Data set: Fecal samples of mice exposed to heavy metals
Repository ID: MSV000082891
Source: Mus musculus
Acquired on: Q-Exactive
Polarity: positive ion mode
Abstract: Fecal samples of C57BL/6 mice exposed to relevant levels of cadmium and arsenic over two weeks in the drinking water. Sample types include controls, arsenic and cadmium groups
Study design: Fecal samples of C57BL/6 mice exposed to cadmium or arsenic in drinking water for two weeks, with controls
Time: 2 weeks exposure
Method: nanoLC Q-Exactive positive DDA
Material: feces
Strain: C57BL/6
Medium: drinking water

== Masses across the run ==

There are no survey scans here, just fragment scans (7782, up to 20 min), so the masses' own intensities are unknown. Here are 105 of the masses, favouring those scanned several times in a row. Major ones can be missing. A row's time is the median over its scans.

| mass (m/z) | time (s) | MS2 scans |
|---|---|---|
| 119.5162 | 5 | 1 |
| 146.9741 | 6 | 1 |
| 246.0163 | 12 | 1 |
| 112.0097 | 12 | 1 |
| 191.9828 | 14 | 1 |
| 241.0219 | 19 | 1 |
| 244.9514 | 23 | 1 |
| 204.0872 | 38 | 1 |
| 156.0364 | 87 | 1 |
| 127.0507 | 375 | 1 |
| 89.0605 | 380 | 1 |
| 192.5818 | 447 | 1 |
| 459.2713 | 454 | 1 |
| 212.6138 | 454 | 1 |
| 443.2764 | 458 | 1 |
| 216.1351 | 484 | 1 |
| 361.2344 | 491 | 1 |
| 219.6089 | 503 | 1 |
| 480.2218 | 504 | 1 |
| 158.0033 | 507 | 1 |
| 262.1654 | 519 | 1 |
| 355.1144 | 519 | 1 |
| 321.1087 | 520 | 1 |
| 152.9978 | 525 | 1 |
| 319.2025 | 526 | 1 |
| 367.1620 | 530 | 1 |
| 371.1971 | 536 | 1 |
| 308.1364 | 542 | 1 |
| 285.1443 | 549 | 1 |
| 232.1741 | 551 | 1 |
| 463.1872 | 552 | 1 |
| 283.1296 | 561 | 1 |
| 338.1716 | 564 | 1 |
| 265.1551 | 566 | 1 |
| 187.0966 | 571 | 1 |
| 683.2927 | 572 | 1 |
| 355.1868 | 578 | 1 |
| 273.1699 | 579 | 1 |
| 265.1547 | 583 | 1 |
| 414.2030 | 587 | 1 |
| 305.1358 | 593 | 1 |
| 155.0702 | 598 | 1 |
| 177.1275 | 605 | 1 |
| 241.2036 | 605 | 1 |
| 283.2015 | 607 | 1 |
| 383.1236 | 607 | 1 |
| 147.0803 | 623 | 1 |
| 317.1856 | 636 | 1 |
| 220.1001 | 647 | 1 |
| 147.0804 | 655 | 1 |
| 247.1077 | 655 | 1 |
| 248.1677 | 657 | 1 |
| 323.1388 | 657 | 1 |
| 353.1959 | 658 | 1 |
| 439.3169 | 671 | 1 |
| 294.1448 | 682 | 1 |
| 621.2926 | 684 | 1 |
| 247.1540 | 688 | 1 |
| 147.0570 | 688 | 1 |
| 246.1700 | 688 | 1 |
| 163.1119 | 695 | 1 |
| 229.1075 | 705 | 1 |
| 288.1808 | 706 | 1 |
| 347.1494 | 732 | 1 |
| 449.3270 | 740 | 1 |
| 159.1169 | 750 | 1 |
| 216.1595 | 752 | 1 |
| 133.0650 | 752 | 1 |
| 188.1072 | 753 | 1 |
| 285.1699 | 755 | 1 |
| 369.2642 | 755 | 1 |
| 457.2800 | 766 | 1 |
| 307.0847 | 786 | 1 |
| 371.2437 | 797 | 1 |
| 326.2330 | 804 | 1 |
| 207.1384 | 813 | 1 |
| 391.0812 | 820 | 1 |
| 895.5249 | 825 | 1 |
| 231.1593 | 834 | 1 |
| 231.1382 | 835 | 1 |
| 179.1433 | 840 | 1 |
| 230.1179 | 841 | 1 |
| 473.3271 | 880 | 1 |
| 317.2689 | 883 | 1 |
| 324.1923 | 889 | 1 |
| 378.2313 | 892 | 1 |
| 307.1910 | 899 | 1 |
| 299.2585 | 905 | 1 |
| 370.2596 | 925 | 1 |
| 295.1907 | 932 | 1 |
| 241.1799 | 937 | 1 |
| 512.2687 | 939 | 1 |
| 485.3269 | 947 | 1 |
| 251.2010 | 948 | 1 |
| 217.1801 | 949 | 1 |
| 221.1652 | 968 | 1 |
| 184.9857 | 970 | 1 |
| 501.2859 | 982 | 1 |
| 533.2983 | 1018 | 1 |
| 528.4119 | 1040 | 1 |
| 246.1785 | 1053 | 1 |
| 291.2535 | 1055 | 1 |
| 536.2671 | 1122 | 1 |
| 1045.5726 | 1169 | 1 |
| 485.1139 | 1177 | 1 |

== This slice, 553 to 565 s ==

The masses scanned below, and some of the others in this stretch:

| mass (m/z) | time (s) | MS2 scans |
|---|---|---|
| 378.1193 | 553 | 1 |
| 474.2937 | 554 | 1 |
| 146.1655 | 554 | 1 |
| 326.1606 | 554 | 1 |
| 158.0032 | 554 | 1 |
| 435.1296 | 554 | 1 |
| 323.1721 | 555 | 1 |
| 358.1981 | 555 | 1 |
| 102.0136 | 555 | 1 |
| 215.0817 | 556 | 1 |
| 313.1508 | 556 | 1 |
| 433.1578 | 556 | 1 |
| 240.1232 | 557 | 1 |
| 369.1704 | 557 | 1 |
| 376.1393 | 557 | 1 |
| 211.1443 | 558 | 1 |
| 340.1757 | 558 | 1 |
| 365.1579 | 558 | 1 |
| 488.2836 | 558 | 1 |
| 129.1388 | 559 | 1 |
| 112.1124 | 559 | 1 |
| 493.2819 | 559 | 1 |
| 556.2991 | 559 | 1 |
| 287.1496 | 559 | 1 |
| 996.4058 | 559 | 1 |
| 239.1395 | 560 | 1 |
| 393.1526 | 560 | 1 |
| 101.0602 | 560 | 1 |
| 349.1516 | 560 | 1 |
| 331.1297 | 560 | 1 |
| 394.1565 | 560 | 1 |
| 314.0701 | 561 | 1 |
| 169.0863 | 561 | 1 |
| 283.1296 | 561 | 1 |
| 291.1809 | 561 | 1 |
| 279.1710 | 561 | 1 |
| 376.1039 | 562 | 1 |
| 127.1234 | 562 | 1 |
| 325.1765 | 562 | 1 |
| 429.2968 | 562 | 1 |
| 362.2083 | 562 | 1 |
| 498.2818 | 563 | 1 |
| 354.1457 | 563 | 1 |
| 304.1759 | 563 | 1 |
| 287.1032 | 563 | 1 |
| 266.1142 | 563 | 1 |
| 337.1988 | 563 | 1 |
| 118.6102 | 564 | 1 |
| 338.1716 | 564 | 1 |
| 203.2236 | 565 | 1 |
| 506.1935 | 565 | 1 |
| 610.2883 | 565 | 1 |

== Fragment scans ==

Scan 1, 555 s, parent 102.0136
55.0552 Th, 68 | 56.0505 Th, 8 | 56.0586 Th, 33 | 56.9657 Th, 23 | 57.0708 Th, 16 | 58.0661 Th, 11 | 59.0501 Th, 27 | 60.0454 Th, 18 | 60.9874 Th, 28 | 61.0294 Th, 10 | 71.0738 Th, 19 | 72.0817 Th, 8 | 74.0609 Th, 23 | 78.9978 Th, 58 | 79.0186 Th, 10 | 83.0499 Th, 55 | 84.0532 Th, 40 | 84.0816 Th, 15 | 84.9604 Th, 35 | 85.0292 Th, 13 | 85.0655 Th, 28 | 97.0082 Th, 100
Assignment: Not annotated.

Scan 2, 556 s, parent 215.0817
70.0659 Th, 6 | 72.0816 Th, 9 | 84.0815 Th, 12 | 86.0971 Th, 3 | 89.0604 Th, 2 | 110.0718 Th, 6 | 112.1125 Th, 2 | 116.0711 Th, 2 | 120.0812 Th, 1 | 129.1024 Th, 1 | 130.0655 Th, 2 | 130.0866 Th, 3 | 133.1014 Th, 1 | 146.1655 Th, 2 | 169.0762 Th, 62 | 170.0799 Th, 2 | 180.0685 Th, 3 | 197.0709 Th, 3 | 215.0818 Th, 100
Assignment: The ion is C12H11N2O2+.
Peak assignments:
- 215.0818: C12H11N2O2+ precursor
- 197.0709: C12H9N2O+
- 169.0762: C11H9N2+

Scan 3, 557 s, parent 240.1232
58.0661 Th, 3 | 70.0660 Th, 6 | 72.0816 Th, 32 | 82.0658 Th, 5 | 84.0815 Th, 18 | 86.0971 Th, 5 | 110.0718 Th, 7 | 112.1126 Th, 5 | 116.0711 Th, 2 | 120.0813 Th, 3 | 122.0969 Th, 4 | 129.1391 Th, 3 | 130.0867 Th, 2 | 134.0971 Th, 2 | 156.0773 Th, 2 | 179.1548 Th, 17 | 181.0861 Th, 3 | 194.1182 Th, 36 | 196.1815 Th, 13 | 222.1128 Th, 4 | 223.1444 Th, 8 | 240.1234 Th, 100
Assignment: The ion is C12H18NO4+.
Peak assignments:
- 240.1234: C12H18NO4+ precursor
- 222.1128: C12H16NO3+
- 194.1182: C11H16NO2+
- 181.0861: C10H13O3+
- 134.0971: C9H12N+
- 130.0867: C6H12NO2+
- 122.0969: C8H12N+
- 120.0813: C8H10N+
- 116.0711: C5H10NO2+
- 112.1126: C7H14N+
- 86.0971: C5H12N+
- 84.0815: C5H10N+
- 82.0658: C5H8N+
- 72.0816: C4H10N+
- 70.0660: C4H8N+
- 58.0661: C3H8N+

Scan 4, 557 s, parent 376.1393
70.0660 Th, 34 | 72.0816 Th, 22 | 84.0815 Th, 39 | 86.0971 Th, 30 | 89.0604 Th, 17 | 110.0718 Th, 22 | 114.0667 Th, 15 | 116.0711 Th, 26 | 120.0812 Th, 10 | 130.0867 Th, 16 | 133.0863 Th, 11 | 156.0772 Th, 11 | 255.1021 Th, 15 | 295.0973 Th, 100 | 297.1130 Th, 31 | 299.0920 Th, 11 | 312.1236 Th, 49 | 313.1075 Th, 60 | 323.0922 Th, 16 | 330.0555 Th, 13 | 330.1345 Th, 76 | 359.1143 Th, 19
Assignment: The ion is C19H22NO7+.
Peak assignments:
- 359.1143: C19H19O7+
- 330.1345: C18H20NO5+
- 323.0922: C19H15O5+
- 313.1075: C18H17O5+
- 312.1236: C18H18NO4+
- 299.0920: C17H15O5+
- 297.1130: C18H17O4+
- 295.0973: C18H15O4+
- 255.1021: C16H15O3+
- 133.0863: C6H13O3+
- 130.0867: C6H12NO2+
- 120.0812: C8H10N+
- 116.0711: C5H10NO2+
- 89.0604: C4H9O2+
- 86.0971: C5H12N+
- 84.0815: C5H10N+
- 72.0816: C4H10N+
- 70.0660: C4H8N+

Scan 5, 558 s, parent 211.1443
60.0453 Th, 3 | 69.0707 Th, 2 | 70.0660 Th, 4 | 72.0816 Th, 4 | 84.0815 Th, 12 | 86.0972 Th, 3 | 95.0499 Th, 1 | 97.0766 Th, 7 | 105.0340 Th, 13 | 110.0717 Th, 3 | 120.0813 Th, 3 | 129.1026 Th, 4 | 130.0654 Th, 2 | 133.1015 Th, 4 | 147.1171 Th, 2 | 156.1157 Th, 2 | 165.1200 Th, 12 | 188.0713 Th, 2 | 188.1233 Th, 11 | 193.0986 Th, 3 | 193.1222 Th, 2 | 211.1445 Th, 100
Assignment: Tentative composition C11H19N2O2+. May be an in-source fragment.
Peak assignments:
- 211.1445: C11H19N2O2+ precursor
- 133.1015: C10H13+
- 130.0654: C9H8N+
- 129.1026: C6H13N2O+
- 120.0813: C8H10N+
- 105.0340: C7H5O+
- 97.0766: C5H9N2+
- 95.0499: C6H7O+
- 86.0972: C5H12N+
- 84.0815: C5H10N+
- 72.0816: C4H10N+
- 70.0660: C4H8N+
- 69.0707: C5H9+
- 60.0453: C2H6NO+

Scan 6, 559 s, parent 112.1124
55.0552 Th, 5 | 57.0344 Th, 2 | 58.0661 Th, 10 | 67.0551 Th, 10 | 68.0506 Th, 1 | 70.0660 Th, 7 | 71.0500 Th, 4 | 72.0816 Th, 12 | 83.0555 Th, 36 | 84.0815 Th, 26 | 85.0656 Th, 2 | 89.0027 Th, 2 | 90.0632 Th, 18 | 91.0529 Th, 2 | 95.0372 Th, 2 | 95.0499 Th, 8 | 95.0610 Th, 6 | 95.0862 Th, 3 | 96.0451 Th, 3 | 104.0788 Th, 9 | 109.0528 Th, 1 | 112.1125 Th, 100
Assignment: Likely formula C7H13N ([M+H]+, ion C7H14N+).

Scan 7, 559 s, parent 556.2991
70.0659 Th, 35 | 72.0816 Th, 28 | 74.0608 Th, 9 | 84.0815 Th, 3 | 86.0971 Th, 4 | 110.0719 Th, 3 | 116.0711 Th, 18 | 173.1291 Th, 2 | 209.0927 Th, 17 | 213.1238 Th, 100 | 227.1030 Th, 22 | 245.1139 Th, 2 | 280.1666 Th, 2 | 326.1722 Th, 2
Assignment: The ion is C25H42N5O9+. Likely class: Polypeptides.
Peak assignments:
- 227.1030: C10H15N2O4+
- 213.1238: C10H17N2O3+
- 209.0927: C10H13N2O3+
- 116.0711: C5H10NO2+
- 74.0608: C3H8NO+
- 72.0816: C4H10N+
- 70.0659: C4H8N+

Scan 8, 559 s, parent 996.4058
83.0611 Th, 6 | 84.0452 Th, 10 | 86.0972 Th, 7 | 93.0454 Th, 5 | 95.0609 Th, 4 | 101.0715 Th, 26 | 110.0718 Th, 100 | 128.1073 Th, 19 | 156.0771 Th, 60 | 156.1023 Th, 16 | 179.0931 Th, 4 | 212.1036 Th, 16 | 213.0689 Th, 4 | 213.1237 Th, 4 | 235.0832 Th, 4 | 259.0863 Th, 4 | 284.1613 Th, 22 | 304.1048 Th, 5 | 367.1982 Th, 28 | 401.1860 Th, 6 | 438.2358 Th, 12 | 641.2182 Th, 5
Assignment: By mass alone: 156.0771 C6H10N3O2+, 110.0718 C5H8N3+, 101.0715 C4H9N2O+, 86.0972 C5H12N+, 84.0452 C4H6NO+, 83.0611 C4H7N2+.

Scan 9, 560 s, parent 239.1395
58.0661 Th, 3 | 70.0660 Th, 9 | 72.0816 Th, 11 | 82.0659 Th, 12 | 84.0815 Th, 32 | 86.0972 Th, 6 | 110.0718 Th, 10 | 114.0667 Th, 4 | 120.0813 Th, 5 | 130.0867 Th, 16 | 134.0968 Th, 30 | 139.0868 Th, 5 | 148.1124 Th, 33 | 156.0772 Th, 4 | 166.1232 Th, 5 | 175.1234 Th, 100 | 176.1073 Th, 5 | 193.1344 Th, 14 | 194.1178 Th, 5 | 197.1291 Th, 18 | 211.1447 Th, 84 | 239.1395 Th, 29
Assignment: Tentative composition C12H19N2O3+.
Chance of each structure for C12H18N2O3 [M+H]+:
- 2-amino-6-(2-formyl-5-methylpyrrol-1-yl)hexanoic acid, Cc1ccc(C=O)n1CCCCC(N)C(=O)O (in silico) 0.19
- not listed 0.81
Peak assignments:
- 239.1395: C12H19N2O3+ precursor
- 211.1447: C11H19N2O2+
- 197.1291: C10H17N2O2+
- 194.1178: C11H16NO2+
- 193.1344: C11H17N2O+
- 176.1073: C11H14NO+
- 175.1234: C11H15N2+
- 166.1232: C10H16NO+
- 148.1124: C10H14N+
- 139.0868: C7H11N2O+
- 134.0968: C9H12N+
- 130.0867: C6H12NO2+
- 120.0813: C8H10N+
- 86.0972: C5H12N+
- 84.0815: C5H10N+
- 82.0659: C5H8N+
- 72.0816: C4H10N+
- 70.0660: C4H8N+

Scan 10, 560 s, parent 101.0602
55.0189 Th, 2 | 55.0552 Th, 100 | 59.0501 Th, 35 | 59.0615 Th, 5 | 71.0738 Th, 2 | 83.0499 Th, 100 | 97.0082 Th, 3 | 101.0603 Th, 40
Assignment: Likely formula C5H8O2 ([M+H]+, ion C5H9O2+).
Chance of each structure for C5H8O2 [M+H]+:
- 5-valerolactone, O=C1CCCCO1 0.47
- pent-2-enoic acid, CCC=CC(=O)O 0.09
- 4-ethyloxetan-2-one, CCC1CC(=O)O1 0.05
- not listed 0.39
Peak assignments:
- 101.0603: C5H9O2+ precursor
- 83.0499: C5H7O+
- 59.0501: C3H7O+
- 55.0552: C4H7+

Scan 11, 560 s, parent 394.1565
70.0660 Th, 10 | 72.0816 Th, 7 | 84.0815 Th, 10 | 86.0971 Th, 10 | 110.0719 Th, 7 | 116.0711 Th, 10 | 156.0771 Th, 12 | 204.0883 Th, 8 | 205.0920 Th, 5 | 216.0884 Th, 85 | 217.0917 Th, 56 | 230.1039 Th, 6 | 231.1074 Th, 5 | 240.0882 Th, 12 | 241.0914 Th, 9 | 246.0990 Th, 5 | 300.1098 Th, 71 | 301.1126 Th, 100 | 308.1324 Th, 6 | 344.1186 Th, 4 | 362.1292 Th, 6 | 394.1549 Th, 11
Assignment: Likely formula C16H20N6O6 ([M+H]+, ion C16H21N6O6+). What was isolated is the M+1 isotope of that ion.

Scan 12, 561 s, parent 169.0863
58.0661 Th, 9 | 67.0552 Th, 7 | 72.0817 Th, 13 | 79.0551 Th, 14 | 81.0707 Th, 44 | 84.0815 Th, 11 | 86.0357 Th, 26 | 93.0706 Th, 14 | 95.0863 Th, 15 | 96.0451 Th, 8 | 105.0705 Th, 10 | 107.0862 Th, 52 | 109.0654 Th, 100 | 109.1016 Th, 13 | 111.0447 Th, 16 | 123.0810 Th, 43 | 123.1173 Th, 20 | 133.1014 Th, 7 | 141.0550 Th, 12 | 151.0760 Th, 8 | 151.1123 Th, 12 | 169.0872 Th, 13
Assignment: C9H13O3+ fits the precursor's mass; [M+H]+ of C9H12O3. Structure not assigned.
Peak assignments:
- 169.0872: C9H13O3+ precursor
- 151.0760: C9H11O2+
- 141.0550: C7H9O3+
- 123.0810: C8H11O+
- 111.0447: C6H7O2+
- 109.0654: C7H9O+
- 107.0862: C8H11+
- 105.0705: C8H9+
- 95.0863: C7H11+
- 93.0706: C7H9+
- 81.0707: C6H9+
- 79.0551: C6H7+
- 67.0552: C5H7+

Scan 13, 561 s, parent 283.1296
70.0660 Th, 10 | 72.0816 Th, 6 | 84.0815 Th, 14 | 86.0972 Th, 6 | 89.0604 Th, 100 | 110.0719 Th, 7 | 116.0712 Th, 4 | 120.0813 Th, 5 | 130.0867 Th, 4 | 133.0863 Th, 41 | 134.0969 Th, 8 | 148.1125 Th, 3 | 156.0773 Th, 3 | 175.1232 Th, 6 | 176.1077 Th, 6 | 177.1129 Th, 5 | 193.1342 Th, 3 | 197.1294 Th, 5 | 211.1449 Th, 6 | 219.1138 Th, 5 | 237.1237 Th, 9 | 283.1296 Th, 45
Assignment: Likely formula C13H18N2O5 ([M+H]+, ion C13H19N2O5+).
Peak assignments:
- 283.1296: C13H19N2O5+ precursor
- 237.1237: C12H17N2O3+
- 219.1138: C12H15N2O2+
- 211.1449: C11H19N2O2+
- 197.1294: C10H17N2O2+
- 176.1077: C11H14NO+
- 175.1232: C11H15N2+
- 134.0969: C9H12N+
- 133.0863: C6H13O3+
- 120.0813: C8H10N+
- 116.0712: C5H10NO2+
- 89.0604: C4H9O2+
- 86.0972: C5H12N+
- 84.0815: C5H10N+
- 72.0816: C4H10N+
- 70.0660: C4H8N+

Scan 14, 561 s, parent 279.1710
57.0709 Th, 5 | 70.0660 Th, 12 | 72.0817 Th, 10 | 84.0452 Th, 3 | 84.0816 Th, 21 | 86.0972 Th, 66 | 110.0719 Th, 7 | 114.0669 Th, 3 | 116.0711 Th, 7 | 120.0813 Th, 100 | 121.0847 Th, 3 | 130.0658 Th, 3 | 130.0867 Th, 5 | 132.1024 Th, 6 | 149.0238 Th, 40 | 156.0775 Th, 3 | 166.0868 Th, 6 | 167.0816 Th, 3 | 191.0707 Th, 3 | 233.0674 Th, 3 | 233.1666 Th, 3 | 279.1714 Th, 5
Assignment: Level 3: C15H22N2O3 | [M+H]+ | H-Leu-Phe-OH or isomer | CC(C)CC(N)C(=O)NC(Cc1ccccc1)C(=O)O.
Peak assignments:
- 279.1714: C15H23N2O3+ precursor
- 166.0868: C9H12NO2+
- 149.0238: C8H5O3+
- 132.1024: C6H14NO2+
- 130.0867: C6H12NO2+
- 120.0813: C8H10N+
- 116.0711: C5H10NO2+
- 86.0972: C5H12N+
- 84.0816: C5H10N+
- 84.0452: C4H6NO+
- 72.0817: C4H10N+
- 70.0660: C4H8N+

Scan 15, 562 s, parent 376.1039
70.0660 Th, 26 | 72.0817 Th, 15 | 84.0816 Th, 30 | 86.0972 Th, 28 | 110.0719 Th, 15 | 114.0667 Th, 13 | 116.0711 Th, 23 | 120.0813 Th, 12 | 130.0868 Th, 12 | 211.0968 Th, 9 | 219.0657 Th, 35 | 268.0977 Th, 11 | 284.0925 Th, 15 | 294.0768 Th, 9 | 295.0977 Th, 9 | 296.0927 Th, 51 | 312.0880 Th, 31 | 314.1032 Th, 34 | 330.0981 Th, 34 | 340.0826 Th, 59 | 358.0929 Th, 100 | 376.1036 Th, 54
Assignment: The ion is C18H18NO8+.
Peak assignments:
- 376.1036: C18H18NO8+ precursor
- 358.0929: C18H16NO7+
- 340.0826: C18H14NO6+
- 330.0981: C17H16NO6+
- 314.1032: C17H16NO5+
- 312.0880: C17H14NO5+
- 296.0927: C17H14NO4+
- 294.0768: C17H12NO4+
- 284.0925: C16H14NO4+
- 268.0977: C16H14NO3+
- 219.0657: C12H11O4+
- 130.0868: C6H12NO2+
- 120.0813: C8H10N+
- 116.0711: C5H10NO2+
- 84.0816: C5H10N+
- 72.0817: C4H10N+
- 70.0660: C4H8N+

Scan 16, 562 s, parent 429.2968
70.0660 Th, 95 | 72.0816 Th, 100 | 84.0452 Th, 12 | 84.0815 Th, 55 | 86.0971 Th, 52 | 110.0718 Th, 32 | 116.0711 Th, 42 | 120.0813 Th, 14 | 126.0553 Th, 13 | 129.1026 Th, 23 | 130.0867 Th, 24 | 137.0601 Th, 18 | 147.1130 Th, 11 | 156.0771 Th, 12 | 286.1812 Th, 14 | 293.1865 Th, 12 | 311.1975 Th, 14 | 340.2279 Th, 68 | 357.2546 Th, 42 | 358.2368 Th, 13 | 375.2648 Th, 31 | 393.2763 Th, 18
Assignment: Likely formula C22H40N2O6 ([M+H]+, ion C22H41N2O6+).
Peak assignments:
- 393.2763: C22H37N2O4+
- 375.2648: C22H35N2O3+
- 357.2546: C22H33N2O2+
- 340.2279: C22H30NO2+
- 311.1975: C16H27N2O4+
- 147.1130: C6H15N2O2+
- 137.0601: C8H9O2+
- 130.0867: C6H12NO2+
- 129.1026: C6H13N2O+
- 126.0553: C6H8NO2+
- 120.0813: C8H10N+
- 116.0711: C5H10NO2+
- 86.0971: C5H12N+
- 84.0815: C5H10N+
- 84.0452: C4H6NO+
- 72.0816: C4H10N+
- 70.0660: C4H8N+

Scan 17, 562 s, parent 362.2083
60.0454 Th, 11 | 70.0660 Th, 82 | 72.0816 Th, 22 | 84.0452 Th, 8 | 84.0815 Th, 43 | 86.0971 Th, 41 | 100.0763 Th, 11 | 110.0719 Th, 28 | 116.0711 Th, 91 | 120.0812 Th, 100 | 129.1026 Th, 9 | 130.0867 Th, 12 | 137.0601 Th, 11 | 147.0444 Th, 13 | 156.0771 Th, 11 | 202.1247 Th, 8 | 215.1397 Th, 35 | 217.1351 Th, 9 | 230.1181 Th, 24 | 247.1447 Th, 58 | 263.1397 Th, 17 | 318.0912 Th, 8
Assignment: Likely formula C19H27N3O4 ([M+H]+, ion C19H28N3O4+).
Chance of each structure for C19H27N3O4 [M+H]+:
- NCCCCC(=O)NC(Cc1ccccc1)C(=O)N1CCCC1C(=O)O (in silico) 0.17
- Val-Phe-Pro, CC(C)C(N)C(=O)NC(Cc1ccccc1)C(=O)N1CCCC1C(=O)O 0.04
- not listed 0.79
Peak assignments:
- 263.1397: C14H19N2O3+
- 247.1447: C14H19N2O2+
- 230.1181: C14H16NO2+
- 217.1351: C13H17N2O+
- 215.1397: C10H19N2O3+
- 156.0771: C6H10N3O2+
- 147.0444: C9H7O2+
- 137.0601: C8H9O2+
- 130.0867: C6H12NO2+
- 129.1026: C6H13N2O+
- 120.0812: C8H10N+
- 116.0711: C5H10NO2+
- 110.0719: C5H8N3+
- 100.0763: C5H10NO+
- 86.0971: C5H12N+
- 84.0815: C5H10N+
- 84.0452: C4H6NO+
- 72.0816: C4H10N+
- 70.0660: C4H8N+
- 60.0454: C2H6NO+

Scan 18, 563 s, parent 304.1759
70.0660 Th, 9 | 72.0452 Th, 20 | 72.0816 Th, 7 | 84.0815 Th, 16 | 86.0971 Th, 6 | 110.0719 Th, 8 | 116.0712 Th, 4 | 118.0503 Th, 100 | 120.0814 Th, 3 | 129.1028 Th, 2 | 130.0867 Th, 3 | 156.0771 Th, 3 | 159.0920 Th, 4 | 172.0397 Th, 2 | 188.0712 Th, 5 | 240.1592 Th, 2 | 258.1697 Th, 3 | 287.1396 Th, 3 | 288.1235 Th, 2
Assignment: Tentative composition C14H26NO6+.
Chance of each structure for C14H25NO6 [M+H]+:
- CC(C)(C)OC(=O)CN(CC(=O)O)CC(=O)OC(C)(C)C 0.23
- not listed 0.77
Peak assignments:
- 188.0712: C11H10NO2+
- 118.0503: C4H8NO3+
- 116.0712: C5H10NO2+
- 86.0971: C5H12N+
- 84.0815: C5H10N+
- 72.0816: C4H10N+
- 72.0452: C3H6NO+
- 70.0660: C4H8N+

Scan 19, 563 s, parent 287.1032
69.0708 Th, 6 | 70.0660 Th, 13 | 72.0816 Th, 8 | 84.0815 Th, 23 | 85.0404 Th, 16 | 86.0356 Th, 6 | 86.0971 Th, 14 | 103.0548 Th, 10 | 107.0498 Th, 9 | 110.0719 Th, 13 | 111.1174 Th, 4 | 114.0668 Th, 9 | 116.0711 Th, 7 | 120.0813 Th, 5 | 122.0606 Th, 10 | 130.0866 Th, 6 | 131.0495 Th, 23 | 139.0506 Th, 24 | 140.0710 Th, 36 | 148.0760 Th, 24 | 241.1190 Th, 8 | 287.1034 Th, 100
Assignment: Level 4: C15H14N2O4 | [M+H]+.
Peak assignments:
- 287.1034: C15H15N2O4+ precursor
- 148.0760: C9H10NO+
- 140.0710: C7H10NO2+
- 139.0506: C6H7N2O2+
- 131.0495: C9H7O+
- 122.0606: C7H8NO+
- 120.0813: C8H10N+
- 116.0711: C5H10NO2+
- 107.0498: C7H7O+
- 103.0548: C8H7+
- 85.0404: C3H5N2O+
- 84.0815: C5H10N+
- 70.0660: C4H8N+
- 69.0708: C5H9+

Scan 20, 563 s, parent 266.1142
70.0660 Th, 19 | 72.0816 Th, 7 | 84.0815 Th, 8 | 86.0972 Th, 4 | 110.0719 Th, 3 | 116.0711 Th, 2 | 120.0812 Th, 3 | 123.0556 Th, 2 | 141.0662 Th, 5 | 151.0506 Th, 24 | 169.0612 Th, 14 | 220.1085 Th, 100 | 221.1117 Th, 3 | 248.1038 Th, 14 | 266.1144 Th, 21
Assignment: Likely formula C12H15N3O4 ([M+H]+, ion C12H16N3O4+).
Peak assignments:
- 266.1144: C12H16N3O4+ precursor
- 248.1038: C12H14N3O3+
- 220.1085: C11H14N3O2+
- 169.0612: C7H9N2O3+
- 151.0506: C7H7N2O2+
- 141.0662: C6H9N2O2+
- 86.0972: C5H12N+
- 84.0815: C5H10N+
- 72.0816: C4H10N+
- 70.0660: C4H8N+

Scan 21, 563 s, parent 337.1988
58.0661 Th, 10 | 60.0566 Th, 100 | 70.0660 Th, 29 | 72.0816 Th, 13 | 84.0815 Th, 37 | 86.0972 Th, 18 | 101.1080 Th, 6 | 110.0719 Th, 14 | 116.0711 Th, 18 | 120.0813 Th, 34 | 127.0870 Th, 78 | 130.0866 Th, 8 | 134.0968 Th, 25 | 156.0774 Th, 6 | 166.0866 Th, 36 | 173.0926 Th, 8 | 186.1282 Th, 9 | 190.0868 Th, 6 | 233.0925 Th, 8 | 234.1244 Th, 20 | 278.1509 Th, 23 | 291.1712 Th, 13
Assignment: By mass alone: 173.0926 C7H13N2O3+, 156.0774 C6H10N3O2+, 134.0968 C9H12N+, 127.0870 C6H11N2O+, 120.0813 C8H10N+, 116.0711 C5H10NO2+, 110.0719 C5H8N3+, 101.1080 C5H13N2+, 86.0972 C5H12N+, 84.0815 C5H10N+, 72.0816 C4H10N+, 70.0660 C4H8N+, 58.0661 C3H8N+. Formula candidates: C15H25N6O3+ 0.17.

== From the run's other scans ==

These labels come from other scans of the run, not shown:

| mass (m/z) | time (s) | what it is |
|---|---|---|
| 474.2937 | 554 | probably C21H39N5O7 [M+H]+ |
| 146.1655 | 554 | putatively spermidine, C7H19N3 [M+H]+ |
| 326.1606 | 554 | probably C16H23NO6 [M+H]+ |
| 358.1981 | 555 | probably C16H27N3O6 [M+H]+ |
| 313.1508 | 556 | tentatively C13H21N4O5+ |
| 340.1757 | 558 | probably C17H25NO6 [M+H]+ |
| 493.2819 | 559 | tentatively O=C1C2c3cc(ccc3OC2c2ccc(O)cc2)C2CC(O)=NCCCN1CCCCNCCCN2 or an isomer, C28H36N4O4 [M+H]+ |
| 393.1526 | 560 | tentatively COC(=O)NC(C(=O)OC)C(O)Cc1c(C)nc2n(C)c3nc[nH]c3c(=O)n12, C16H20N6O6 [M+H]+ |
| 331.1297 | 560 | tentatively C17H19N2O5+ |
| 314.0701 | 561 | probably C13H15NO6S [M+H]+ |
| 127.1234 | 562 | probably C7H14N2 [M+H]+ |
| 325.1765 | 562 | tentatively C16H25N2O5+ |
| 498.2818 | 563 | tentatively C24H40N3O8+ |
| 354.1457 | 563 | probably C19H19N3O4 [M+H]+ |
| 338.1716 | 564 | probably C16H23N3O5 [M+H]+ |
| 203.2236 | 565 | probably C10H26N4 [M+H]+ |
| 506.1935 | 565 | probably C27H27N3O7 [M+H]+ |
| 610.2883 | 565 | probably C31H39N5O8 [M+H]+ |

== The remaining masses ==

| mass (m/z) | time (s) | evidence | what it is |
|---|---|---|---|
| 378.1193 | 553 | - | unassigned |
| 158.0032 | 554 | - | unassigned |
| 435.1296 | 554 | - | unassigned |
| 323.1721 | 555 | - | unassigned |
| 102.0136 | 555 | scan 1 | unassigned |
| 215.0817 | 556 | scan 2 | C12H11N2O2+ |
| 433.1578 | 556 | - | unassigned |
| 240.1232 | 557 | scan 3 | C12H18NO4+ |
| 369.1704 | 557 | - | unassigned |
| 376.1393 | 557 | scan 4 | C19H22NO7+ |
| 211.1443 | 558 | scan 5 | tentatively C11H19N2O2+ |
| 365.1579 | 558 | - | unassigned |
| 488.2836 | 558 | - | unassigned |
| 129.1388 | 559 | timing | probably [M+H-NH3]+ of the molecule that gives 146.1655 (putatively spermidine) |
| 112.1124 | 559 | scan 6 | probably C7H13N [M+H]+ |
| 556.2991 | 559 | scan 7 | C25H42N5O9+ |
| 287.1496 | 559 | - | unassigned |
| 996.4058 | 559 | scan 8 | unassigned |
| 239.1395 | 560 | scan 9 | tentatively C12H19N2O3+ |
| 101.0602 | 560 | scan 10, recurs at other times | probably C5H8O2 [M+H]+ (perhaps background, or a peak's tail) |
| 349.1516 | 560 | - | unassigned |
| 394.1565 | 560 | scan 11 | perhaps an isotope peak of C16H21N6O6+ |
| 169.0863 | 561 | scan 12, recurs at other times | probably C9H12O3 [M+H]+ (perhaps background, or a peak's tail) |
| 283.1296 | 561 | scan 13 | probably C13H18N2O5 [M+H]+ |
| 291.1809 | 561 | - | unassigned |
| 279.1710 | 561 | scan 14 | tentatively H-Leu-Phe-OH or an isomer, C15H22N2O3 [M+H]+ |
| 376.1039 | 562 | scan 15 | C18H18NO8+ |
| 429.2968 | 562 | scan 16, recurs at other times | probably C22H40N2O6 [M+H]+ (perhaps background, or a peak's tail) |
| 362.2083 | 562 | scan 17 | probably C19H27N3O4 [M+H]+ |
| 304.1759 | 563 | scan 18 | tentatively C14H26NO6+ |
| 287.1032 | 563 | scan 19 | probably C15H14N2O4 [M+H]+ |
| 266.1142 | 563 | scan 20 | probably C12H15N3O4 [M+H]+ |
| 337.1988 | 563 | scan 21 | unassigned |
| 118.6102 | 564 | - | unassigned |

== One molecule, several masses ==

- At 554 s, 2 masses probably come from one molecule, putatively spermidine (C7H19N3): 146.1655 [M+H]+ and 129.1388 [M+H-NH3]+.